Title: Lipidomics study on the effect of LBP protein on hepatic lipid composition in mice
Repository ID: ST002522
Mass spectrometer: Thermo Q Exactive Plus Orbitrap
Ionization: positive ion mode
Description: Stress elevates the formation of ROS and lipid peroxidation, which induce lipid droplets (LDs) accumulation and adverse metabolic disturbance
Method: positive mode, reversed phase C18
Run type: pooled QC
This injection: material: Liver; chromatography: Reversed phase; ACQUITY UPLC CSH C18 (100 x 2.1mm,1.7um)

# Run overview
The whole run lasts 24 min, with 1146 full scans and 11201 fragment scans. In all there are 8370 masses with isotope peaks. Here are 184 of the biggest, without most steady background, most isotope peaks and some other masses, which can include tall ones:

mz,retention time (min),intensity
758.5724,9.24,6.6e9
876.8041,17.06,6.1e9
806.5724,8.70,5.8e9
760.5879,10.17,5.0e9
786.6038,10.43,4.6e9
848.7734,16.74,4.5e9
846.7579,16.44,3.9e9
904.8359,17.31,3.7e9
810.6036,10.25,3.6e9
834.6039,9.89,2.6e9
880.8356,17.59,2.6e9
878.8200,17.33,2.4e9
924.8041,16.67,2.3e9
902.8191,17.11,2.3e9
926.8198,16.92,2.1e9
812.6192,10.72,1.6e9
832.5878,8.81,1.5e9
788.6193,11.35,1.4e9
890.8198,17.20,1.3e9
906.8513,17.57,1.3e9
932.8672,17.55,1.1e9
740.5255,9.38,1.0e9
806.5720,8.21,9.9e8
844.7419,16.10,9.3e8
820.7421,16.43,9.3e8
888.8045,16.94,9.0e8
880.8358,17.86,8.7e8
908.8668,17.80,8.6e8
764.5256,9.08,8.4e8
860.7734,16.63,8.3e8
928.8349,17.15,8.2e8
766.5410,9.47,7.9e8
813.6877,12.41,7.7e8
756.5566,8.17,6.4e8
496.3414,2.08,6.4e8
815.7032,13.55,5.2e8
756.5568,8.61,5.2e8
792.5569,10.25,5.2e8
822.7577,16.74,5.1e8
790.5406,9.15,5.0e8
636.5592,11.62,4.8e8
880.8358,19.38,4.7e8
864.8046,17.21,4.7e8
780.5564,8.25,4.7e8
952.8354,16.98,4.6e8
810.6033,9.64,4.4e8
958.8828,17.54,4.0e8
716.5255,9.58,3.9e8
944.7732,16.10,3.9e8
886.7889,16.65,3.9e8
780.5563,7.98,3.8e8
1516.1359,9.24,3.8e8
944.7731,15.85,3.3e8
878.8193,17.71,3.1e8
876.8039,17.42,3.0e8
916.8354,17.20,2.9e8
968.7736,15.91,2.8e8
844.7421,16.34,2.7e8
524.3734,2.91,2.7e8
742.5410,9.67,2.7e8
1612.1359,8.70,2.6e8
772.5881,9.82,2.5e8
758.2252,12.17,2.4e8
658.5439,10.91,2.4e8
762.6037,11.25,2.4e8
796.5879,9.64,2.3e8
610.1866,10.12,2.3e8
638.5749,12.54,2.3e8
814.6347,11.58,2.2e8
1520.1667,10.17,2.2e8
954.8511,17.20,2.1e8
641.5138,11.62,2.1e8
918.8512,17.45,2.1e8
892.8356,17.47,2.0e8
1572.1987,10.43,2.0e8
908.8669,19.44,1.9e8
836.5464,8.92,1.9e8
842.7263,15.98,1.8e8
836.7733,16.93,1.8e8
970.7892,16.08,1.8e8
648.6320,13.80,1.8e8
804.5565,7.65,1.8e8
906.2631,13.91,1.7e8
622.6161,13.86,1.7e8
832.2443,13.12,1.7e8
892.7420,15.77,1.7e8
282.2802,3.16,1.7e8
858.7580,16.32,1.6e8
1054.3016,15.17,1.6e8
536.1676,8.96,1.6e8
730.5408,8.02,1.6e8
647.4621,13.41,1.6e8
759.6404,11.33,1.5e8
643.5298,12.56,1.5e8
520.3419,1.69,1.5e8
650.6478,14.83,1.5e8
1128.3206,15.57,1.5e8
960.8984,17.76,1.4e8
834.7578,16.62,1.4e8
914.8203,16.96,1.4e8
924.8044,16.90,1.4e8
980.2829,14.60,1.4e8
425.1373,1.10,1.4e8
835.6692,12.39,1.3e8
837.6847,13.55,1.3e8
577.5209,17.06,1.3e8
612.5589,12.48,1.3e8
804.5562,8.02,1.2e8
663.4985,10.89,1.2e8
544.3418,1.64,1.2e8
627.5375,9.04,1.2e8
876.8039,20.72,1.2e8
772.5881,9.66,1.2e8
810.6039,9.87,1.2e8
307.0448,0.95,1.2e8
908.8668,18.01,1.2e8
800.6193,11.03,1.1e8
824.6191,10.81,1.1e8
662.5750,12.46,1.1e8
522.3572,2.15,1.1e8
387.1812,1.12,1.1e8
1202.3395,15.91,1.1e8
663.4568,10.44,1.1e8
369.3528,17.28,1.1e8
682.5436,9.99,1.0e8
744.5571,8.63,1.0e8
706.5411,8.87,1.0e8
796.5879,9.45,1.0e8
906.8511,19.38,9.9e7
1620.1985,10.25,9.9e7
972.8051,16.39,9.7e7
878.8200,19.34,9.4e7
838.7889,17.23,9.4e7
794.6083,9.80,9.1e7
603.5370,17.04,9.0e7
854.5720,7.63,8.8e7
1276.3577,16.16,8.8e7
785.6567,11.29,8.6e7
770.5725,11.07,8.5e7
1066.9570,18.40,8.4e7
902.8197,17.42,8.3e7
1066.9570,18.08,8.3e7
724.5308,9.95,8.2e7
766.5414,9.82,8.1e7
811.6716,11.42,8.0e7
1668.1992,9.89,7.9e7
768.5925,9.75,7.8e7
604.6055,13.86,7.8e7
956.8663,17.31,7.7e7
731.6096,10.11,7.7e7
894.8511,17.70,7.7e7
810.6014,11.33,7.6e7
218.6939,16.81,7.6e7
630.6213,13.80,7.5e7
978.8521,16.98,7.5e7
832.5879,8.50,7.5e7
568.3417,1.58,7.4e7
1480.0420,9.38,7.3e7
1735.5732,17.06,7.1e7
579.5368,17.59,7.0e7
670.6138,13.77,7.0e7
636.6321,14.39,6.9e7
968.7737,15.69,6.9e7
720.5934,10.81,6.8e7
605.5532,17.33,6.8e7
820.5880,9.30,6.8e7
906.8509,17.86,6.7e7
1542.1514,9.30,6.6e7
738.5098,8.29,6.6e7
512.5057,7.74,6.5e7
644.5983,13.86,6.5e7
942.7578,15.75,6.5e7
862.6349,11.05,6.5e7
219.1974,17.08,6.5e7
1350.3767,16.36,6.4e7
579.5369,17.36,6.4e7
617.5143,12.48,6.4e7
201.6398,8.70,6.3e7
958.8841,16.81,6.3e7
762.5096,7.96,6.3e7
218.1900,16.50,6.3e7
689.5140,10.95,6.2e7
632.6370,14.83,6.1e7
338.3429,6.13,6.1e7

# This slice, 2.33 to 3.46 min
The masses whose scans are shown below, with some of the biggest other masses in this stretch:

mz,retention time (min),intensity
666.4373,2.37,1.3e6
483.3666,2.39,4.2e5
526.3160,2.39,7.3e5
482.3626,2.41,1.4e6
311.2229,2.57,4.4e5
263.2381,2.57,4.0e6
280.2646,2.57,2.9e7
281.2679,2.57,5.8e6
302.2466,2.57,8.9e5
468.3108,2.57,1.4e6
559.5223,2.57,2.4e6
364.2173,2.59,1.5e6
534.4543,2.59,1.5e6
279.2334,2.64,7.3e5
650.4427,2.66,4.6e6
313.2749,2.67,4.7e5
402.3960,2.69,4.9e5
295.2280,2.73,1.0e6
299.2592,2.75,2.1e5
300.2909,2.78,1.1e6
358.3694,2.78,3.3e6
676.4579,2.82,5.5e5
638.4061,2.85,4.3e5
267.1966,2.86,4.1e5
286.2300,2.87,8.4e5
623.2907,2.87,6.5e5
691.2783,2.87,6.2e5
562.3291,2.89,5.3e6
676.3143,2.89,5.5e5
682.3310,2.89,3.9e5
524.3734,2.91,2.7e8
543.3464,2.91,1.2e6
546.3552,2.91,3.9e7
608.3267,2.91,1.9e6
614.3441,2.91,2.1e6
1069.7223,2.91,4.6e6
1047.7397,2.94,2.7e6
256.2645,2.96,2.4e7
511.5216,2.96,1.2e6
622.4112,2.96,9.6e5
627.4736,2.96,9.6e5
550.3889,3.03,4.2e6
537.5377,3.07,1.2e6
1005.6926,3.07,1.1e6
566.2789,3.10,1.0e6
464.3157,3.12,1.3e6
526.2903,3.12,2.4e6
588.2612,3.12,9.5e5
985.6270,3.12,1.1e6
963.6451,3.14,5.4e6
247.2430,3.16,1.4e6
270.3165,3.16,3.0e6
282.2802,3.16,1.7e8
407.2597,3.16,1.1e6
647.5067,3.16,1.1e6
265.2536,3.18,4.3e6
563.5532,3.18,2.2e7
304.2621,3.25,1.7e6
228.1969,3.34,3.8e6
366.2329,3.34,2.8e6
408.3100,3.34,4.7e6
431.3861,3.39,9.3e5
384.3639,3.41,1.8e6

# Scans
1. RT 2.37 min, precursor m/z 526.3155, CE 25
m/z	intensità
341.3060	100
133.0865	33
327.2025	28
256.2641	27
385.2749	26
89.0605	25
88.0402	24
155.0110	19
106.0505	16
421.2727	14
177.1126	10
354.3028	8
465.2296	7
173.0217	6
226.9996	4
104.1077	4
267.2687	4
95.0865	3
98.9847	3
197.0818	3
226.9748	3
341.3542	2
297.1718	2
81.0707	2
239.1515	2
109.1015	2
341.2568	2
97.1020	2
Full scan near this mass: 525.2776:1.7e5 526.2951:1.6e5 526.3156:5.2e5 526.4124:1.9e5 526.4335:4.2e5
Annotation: Composition C24H49NO9P+; not identified further. The spectrum may be mixed.

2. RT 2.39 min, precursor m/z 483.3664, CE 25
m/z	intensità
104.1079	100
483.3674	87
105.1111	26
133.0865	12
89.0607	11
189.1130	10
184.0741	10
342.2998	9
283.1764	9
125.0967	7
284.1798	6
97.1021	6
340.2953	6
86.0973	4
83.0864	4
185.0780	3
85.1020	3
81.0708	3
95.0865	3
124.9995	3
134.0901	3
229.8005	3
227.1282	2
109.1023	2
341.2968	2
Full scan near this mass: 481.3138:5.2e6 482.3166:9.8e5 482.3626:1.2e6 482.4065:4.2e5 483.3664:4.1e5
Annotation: Tentatively the lipid LPC O-16:0 (C24H52NO6P, [M+H]+). The selected precursor is its M+1 isotope peak.

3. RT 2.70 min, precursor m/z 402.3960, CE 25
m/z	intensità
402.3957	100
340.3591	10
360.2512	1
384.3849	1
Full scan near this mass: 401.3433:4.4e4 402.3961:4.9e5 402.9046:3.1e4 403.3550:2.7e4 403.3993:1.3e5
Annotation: C24H52NO3+; most likely C24H51NO3 as [M+H]+. No structure assigned.
Structure candidates for C24H51NO3 [M+H]+, most likely first: 2-[2-(2-hydroxyethoxy)ethyl-octadecylamino]ethanol, CCCCCCCCCCCCCCCCCCN(CCO)CCOCCO: 11% | none of these: 89%
Peak formulas, by exact mass: 340.3591: C22H46NO+ (C2H6O2 lost) | 402.3957: C24H52NO3+ (precursor)

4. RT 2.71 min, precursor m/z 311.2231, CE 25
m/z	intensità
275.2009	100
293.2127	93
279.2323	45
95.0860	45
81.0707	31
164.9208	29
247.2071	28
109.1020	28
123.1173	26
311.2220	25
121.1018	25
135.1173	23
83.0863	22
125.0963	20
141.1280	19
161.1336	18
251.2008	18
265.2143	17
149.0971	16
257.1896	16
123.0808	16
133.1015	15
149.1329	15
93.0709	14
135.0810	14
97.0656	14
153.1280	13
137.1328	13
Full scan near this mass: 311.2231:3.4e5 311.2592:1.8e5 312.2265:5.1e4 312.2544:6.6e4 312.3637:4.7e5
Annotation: Composition C18H31O4+; not identified further.
Peak formulas, by exact mass: 81.0707: C6H9+ | 83.0863: C6H11+ | 93.0709: C7H9+ | 95.0860: C7H11+ | 97.0656: C6H9O+ | 109.1020: C8H13+ | 121.1018: C9H13+ | 123.0808: C8H11O+ | 123.1173: C9H15+ | 125.0963: C8H13O+ | 133.1015: C10H13+ | 135.0810: C9H11O+ | 135.1173: C10H15+ | 137.1328: C10H17+ | 141.1280: C9H17O+ | 149.0971: C10H13O+ | 149.1329: C11H17+ | 153.1280: C10H17O+ | 161.1336: C12H17+ | 247.2071: C17H27O+ (CH2O2 + H2O lost) | 293.2127: C18H29O3+ (H2O lost) | 311.2220: C18H31O4+ (precursor)

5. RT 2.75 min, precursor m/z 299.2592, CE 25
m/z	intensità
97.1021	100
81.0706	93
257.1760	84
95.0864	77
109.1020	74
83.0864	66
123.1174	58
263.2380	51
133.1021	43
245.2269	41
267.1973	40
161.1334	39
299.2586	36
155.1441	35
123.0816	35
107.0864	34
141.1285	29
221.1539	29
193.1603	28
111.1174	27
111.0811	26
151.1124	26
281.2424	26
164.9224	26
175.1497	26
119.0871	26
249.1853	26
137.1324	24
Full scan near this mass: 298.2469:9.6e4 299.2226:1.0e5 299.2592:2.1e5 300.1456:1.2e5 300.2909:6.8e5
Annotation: C18H35O3+; most likely C18H34O3 as [M+H]+. No structure assigned. The spectrum may be mixed.
Structure candidates for C18H34O3 [M+H]+, most likely first: FA 18:1+1O, CCCCCCCCC1OC1CCCCCCCC(=O)O: 11% | 10-Oxooctadecanoic acid, CCCCCCCCC(=O)CCCCCCCCC(=O)O: 5% | 12-Oxooctadecanoic acid, CCCCCCC(=O)CCCCCCCCCCC(=O)O: 4% | none of these: 80%
Peak formulas, by exact mass: 81.0706: C6H9+ | 83.0864: C6H11+ | 95.0864: C7H11+ | 97.1021: C7H13+ | 107.0864: C8H11+ | 109.1020: C8H13+ | 111.0811: C7H11O+ | 111.1174: C8H15+ | 119.0871: C9H11+ | 123.0816: C8H11O+ | 123.1174: C9H15+ | 133.1021: C10H13+ | 141.1285: C9H17O+ | 151.1124: C10H15O+ | 155.1441: C10H19O+ | 161.1334: C12H17+ | 263.2380: C18H31O+ (2 H2O lost) | 299.2586: C18H35O3+ (precursor)

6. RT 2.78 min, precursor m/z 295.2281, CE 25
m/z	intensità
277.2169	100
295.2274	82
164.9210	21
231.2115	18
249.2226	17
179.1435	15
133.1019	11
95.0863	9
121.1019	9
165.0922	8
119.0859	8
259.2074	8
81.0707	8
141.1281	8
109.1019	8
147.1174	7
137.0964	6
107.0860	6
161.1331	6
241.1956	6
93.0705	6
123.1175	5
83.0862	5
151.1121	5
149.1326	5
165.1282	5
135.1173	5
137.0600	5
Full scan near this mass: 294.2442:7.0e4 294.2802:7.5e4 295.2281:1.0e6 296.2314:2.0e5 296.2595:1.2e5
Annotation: C18H31O3+; most likely C18H30O3 as [M+H]+. No structure assigned.

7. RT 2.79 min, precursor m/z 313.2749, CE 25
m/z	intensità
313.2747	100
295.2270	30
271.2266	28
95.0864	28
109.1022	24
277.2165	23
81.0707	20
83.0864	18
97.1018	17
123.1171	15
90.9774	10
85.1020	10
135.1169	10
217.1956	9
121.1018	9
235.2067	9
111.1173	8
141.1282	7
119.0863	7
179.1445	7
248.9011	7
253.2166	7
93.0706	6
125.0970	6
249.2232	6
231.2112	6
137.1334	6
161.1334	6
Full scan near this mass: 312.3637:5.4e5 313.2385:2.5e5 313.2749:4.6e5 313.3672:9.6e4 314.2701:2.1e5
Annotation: Composition C19H37O3+; not identified further. The spectrum may be mixed.
Peak formulas, by exact mass: 81.0707: C6H9+ | 83.0864: C6H11+ | 85.1020: C6H13+ | 93.0706: C7H9+ | 95.0864: C7H11+ | 97.1018: C7H13+ | 109.1022: C8H13+ | 111.1173: C8H15+ | 119.0863: C9H11+ | 121.1018: C9H13+ | 123.1171: C9H15+ | 125.0970: C8H13O+ | 137.1334: C10H17+ | 141.1282: C9H17O+ | 161.1334: C12H17+ | 235.2067: C16H27O+ | 249.2232: C17H29O+ | 313.2747: C19H37O3+ (precursor)

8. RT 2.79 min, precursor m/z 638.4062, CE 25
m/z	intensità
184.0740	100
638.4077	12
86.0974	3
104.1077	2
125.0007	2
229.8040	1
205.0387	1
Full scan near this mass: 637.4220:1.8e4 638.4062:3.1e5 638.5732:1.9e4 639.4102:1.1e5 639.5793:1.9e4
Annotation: Tentatively the lipid PC 23:1;O2 (C31H60NO10P, [M+H]+).
Peak formulas, by exact mass: 184.0740: C5H15NO4P+ | 638.4077: C31H61NO10P+ (precursor)

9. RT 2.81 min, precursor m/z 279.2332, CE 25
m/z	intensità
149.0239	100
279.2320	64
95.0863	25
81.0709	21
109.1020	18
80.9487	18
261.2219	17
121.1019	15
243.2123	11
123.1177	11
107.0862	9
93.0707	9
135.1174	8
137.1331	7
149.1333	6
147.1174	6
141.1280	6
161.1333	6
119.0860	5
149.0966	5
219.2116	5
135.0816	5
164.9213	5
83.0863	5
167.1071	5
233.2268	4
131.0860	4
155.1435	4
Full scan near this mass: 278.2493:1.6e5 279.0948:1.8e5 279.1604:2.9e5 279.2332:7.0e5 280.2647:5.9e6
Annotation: Composition C18H31O2+; not identified further.

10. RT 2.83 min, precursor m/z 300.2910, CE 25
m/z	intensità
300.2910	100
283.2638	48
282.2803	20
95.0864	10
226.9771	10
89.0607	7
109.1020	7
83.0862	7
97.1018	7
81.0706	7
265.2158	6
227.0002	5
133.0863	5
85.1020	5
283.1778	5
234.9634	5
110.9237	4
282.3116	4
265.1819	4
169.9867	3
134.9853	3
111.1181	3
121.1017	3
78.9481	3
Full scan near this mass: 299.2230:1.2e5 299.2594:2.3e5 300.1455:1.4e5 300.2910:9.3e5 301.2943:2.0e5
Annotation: Composition C18H38NO2+; not identified further. This ion alone may not settle the call.

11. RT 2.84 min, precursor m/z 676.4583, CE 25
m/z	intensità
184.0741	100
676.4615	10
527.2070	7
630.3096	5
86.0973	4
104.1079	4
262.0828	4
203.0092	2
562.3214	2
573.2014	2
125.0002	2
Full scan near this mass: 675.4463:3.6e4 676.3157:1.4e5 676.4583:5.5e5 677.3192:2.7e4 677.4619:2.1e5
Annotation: Ion formula probably C35H67NO9P+.
Peak formulas, by exact mass: 86.0973: C5H12N+ | 104.1079: C5H14NO+ | 184.0741: C5H15NO4P+ | 676.4615: C35H67NO9P+ (precursor)

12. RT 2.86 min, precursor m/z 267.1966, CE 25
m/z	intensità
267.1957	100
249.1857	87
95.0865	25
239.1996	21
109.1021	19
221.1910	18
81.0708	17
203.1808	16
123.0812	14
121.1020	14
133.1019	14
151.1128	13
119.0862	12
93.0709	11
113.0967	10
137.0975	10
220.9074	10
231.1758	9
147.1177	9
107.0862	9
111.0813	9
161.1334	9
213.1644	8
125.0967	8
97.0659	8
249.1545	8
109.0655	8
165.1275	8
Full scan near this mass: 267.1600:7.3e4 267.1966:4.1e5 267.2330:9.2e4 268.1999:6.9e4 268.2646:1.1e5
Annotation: Neutral losses: 2 H2O to 231.1758, CH2O2 to 221.1910, CH2O2 + H2O to 203.1808. By mass alone: 161.1334 C12H17+, 151.1128 C10H15O+, 147.1177 C11H15+, 137.0975 C9H13O+, 133.1019 C10H13+, 121.1020 C9H13+, 119.0862 C9H11+, 111.0813 C7H11O+, 109.1021 C8H13+, 109.0655 C7H9O+, 107.0862 C8H11+, 97.0659 C6H9O+, 95.0865 C7H11+, 93.0709 C7H9+, 81.0708 C6H9+. Formula: undetermined. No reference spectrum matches.

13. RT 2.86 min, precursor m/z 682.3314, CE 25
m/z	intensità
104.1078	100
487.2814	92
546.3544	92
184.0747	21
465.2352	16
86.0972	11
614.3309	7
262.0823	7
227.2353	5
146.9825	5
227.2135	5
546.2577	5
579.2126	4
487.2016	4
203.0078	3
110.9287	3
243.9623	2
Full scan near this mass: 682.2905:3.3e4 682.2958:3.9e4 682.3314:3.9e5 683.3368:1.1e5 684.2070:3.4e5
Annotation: By mass alone: 104.1078 C5H14NO+, 86.0972 C5H12N+. Commonly read as 104.1078 (choline), though other structures fit. Formula: undetermined. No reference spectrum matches.

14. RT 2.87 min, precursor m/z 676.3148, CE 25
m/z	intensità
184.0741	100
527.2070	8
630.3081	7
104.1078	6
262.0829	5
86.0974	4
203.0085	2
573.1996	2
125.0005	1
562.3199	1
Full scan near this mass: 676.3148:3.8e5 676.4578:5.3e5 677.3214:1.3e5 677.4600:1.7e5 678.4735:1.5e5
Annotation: By mass alone: 104.1078 C5H14NO+. Candidate ion formulas, none certain: C36H47NNaO10+ 0.10. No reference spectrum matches. The spectrum may be mixed.

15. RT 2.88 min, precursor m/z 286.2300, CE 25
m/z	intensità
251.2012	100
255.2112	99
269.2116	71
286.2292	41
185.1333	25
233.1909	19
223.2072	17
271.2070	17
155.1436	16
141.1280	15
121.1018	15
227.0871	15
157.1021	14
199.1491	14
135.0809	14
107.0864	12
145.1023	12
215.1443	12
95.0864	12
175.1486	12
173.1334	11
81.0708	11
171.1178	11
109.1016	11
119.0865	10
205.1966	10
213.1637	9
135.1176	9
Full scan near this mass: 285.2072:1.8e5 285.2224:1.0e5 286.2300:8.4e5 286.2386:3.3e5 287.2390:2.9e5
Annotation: By mass alone: 173.1334 C13H17+, 171.1178 C13H15+, 157.1021 C12H13+, 145.1023 C11H13+, 135.1176 C10H15+, 121.1018 C9H13+, 119.0865 C9H11+, 109.1016 C8H13+, 107.0864 C8H11+, 95.0864 C7H11+, 81.0708 C6H9+. Formula: undetermined. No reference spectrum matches.

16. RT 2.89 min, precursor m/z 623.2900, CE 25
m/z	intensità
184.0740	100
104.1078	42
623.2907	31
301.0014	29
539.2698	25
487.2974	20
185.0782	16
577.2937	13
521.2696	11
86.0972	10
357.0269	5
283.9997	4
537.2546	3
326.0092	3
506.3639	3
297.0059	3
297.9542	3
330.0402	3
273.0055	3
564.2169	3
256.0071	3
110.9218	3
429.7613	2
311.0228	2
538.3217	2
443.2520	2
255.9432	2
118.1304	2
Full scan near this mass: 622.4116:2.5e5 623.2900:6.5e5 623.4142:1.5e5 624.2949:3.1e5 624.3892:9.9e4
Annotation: By mass alone: 104.1078 C5H14NO+, 86.0972 C5H12N+. Commonly read as 104.1078 (choline), though other structures fit. Formula: undetermined. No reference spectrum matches.

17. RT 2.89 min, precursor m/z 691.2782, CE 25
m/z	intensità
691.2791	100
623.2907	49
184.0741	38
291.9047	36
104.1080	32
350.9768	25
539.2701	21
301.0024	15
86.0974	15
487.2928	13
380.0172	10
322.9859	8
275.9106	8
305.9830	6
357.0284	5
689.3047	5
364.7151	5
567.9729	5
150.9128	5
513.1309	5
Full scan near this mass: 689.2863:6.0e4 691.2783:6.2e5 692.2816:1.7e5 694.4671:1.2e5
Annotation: By mass alone: 104.1080 C5H14NO+, 86.0974 C5H12N+. Commonly read as 104.1080 (choline), though other structures fit. Formula: undetermined. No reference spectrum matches.

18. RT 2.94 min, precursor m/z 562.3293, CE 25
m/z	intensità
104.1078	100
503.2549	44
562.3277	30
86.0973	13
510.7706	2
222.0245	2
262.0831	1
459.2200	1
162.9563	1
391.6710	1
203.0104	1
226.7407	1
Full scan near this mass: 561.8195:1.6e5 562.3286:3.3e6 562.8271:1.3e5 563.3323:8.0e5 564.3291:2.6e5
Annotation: Tentatively the lipid LPC 18:0 (C26H54NO7P, [M+K]+).
Peak formulas, by exact mass: 86.0973: C5H12N+ | 104.1078: C5H14NO+ | 562.3277: C26H54KNO7P+ (precursor)

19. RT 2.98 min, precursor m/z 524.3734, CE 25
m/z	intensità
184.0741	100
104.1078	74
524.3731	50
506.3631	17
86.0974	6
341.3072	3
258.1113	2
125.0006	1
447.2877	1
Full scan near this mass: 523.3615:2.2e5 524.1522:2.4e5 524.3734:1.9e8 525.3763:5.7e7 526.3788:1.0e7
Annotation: Comes out with scan 18, and together they fit one molecule, C26H54NO7P, as [M+K]+ there and [M+H]+ here. Fragments are those of a lysophosphatidylcholine. Mass fits LPC 18:0, C26H54NO7P, as [M+H]+. The spectrum gives chain length, not branching or attachment site.
Peak formulas, by exact mass: 86.0974: C5H12N+ | 104.1078: C5H14NO+ | 184.0741: C5H15NO4P+ | 506.3631: C26H53NO6P+ (H2O lost) | 524.3731: C26H55NO7P+ (precursor)

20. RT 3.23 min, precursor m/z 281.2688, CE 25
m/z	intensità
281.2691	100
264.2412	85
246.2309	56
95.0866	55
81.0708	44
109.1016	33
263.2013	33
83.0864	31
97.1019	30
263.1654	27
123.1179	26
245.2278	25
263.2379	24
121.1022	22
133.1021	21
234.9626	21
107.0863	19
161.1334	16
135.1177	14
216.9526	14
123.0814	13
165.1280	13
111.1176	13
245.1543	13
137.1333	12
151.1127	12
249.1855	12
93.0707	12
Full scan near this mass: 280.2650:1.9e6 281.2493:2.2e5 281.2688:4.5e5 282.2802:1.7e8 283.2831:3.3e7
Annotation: Composition C18H34NO+; not identified further. The selected precursor is its M+1 isotope peak.

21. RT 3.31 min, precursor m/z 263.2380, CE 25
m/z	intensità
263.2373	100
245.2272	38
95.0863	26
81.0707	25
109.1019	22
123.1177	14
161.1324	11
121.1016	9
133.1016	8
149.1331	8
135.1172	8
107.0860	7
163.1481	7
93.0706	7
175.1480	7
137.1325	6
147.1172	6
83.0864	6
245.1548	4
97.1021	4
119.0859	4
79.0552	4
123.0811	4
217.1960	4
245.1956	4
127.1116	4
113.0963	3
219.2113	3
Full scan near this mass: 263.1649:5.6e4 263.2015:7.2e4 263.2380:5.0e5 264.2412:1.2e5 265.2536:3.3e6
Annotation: Neutral losses: H2O to 245.2272. By mass alone: 149.1331 C11H17+, 133.1016 C10H13+, 123.1177 C9H15+, 121.1016 C9H13+, 119.0859 C9H11+, 109.1019 C8H13+, 107.0860 C8H11+, 97.1021 C7H13+, 95.0863 C7H11+, 93.0706 C7H9+, 83.0864 C6H11+, 81.0707 C6H9+, 79.0552 C6H7+. Formula: undetermined. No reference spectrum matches.

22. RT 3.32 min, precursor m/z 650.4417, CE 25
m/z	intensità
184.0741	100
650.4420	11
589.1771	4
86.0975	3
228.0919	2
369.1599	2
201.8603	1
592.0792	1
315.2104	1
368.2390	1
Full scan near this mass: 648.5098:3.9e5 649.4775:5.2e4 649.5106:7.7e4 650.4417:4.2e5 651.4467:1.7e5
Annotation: Composition C33H65NO9P+; not identified further.
Peak formulas, by exact mass: 184.0741: C5H15NO4P+ | 650.4420: C33H65NO9P+ (precursor)

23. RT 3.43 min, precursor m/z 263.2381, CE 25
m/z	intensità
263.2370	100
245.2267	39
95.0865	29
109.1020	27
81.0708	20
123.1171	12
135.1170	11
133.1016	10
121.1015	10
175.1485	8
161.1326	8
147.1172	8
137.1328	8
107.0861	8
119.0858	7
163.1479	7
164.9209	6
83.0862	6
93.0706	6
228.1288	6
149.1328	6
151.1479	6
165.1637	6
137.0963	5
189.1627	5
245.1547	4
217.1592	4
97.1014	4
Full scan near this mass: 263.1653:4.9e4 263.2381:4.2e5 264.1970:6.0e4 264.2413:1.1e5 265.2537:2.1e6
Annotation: By mass alone: 133.1016 C10H13+, 123.1171 C9H15+, 121.1015 C9H13+, 109.1020 C8H13+, 107.0861 C8H11+, 97.1014 C7H13+, 95.0865 C7H11+, 93.0706 C7H9+, 83.0862 C6H11+, 81.0708 C6H9+. Formula: undetermined. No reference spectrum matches.

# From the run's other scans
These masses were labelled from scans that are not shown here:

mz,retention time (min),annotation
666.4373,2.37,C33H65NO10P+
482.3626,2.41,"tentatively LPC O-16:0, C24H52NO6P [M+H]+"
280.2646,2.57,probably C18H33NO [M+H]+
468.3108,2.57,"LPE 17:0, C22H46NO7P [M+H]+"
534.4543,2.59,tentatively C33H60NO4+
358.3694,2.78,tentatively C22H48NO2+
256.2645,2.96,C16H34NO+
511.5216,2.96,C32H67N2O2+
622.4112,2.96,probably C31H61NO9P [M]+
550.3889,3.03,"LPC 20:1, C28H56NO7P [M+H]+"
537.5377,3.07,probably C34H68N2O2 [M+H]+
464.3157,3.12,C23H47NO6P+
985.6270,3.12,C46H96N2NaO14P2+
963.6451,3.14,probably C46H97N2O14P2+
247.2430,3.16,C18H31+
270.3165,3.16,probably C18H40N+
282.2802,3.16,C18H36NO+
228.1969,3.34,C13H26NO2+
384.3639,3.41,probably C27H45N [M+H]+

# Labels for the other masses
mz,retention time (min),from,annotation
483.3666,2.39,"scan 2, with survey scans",probably an isotope peak of 482.3626
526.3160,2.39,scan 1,probably C24H49NO9P+ (the spectrum may be mixed)
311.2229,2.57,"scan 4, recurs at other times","C18H31O4+ (perhaps background, or a peak's tail)"
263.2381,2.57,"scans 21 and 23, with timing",probably [M+H-NH3]+ of the molecule that gives 280.2646 (C18H33NO)
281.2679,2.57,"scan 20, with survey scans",probably an isotope peak of 280.2646
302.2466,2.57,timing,probably [M+Na]+ of the molecule that gives 280.2646 (C18H33NO)
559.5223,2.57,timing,probably [2M+H]+ of the molecule that gives 280.2646 (C18H33NO)
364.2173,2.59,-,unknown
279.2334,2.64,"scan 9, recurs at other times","probably C18H31O2+ (perhaps background, or a peak's tail)"
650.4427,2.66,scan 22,C33H65NO9P+
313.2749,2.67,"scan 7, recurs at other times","C19H37O3+ (the spectrum may be mixed) (perhaps background, or a peak's tail)"
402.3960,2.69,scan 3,probably C24H51NO3 [M+H]+
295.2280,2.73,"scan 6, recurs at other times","probably C18H30O3 [M+H]+ (perhaps background, or a peak's tail)"
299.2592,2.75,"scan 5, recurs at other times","probably C18H34O3 [M+H]+ (the spectrum may be mixed) (perhaps background, or a peak's tail)"
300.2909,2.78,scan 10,probably C18H38NO2+
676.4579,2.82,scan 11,tentatively C35H67NO9P+
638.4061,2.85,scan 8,"tentatively PC 23:1;O2, C31H60NO10P [M+H]+"
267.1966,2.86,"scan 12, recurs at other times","unknown (perhaps background, or a peak's tail)"
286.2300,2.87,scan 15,unknown
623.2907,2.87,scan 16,unknown
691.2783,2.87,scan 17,unknown
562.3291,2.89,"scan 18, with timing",probably [M+K]+ of the molecule that gives 524.3734 (LPC 18:0)
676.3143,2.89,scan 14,unknown
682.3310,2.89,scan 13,unknown
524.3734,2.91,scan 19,"LPC 18:0, C26H54NO7P [M+H]+"
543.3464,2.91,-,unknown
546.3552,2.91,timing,probably [M+Na]+ of the molecule that gives 524.3734 (LPC 18:0)
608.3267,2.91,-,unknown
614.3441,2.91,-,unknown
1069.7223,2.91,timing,probably [2M+Na]+ of the molecule that gives 524.3734 (LPC 18:0)
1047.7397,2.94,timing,probably [2M+H]+ of the molecule that gives 524.3734 (LPC 18:0)
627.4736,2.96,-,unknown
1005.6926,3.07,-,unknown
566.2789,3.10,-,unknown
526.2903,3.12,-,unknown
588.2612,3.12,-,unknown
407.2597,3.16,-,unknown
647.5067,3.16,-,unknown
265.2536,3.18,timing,probably [M+H-NH3]+ of the molecule that gives 282.2802 (C18H35NO)
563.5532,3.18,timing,probably [2M+H]+ of the molecule that gives 282.2802 (C18H35NO)
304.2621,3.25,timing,probably [M+Na]+ of the molecule that gives 282.2802 (C18H35NO)
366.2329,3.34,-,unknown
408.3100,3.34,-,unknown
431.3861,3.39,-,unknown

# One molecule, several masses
- At 2.57 min, 4 masses probably come from one molecule, C18H33NO: 280.2646 [M+H]+, 302.2466 [M+Na]+, 559.5223 [2M+H]+ and 263.2381 [M+H-NH3]+.
- At 2.91 min, 5 masses probably come from one molecule, LPC 18:0 (C26H54NO7P): 524.3734 [M+H]+, 546.3552 [M+Na]+, 562.3291 [M+K]+, 1047.7397 [2M+H]+ and 1069.7223 [2M+Na]+.
- At 3.16 min, 4 masses probably come from one molecule, C18H35NO: 282.2802 [M+H]+, 304.2621 [M+Na]+, 563.5532 [2M+H]+ and 265.2536 [M+H-NH3]+.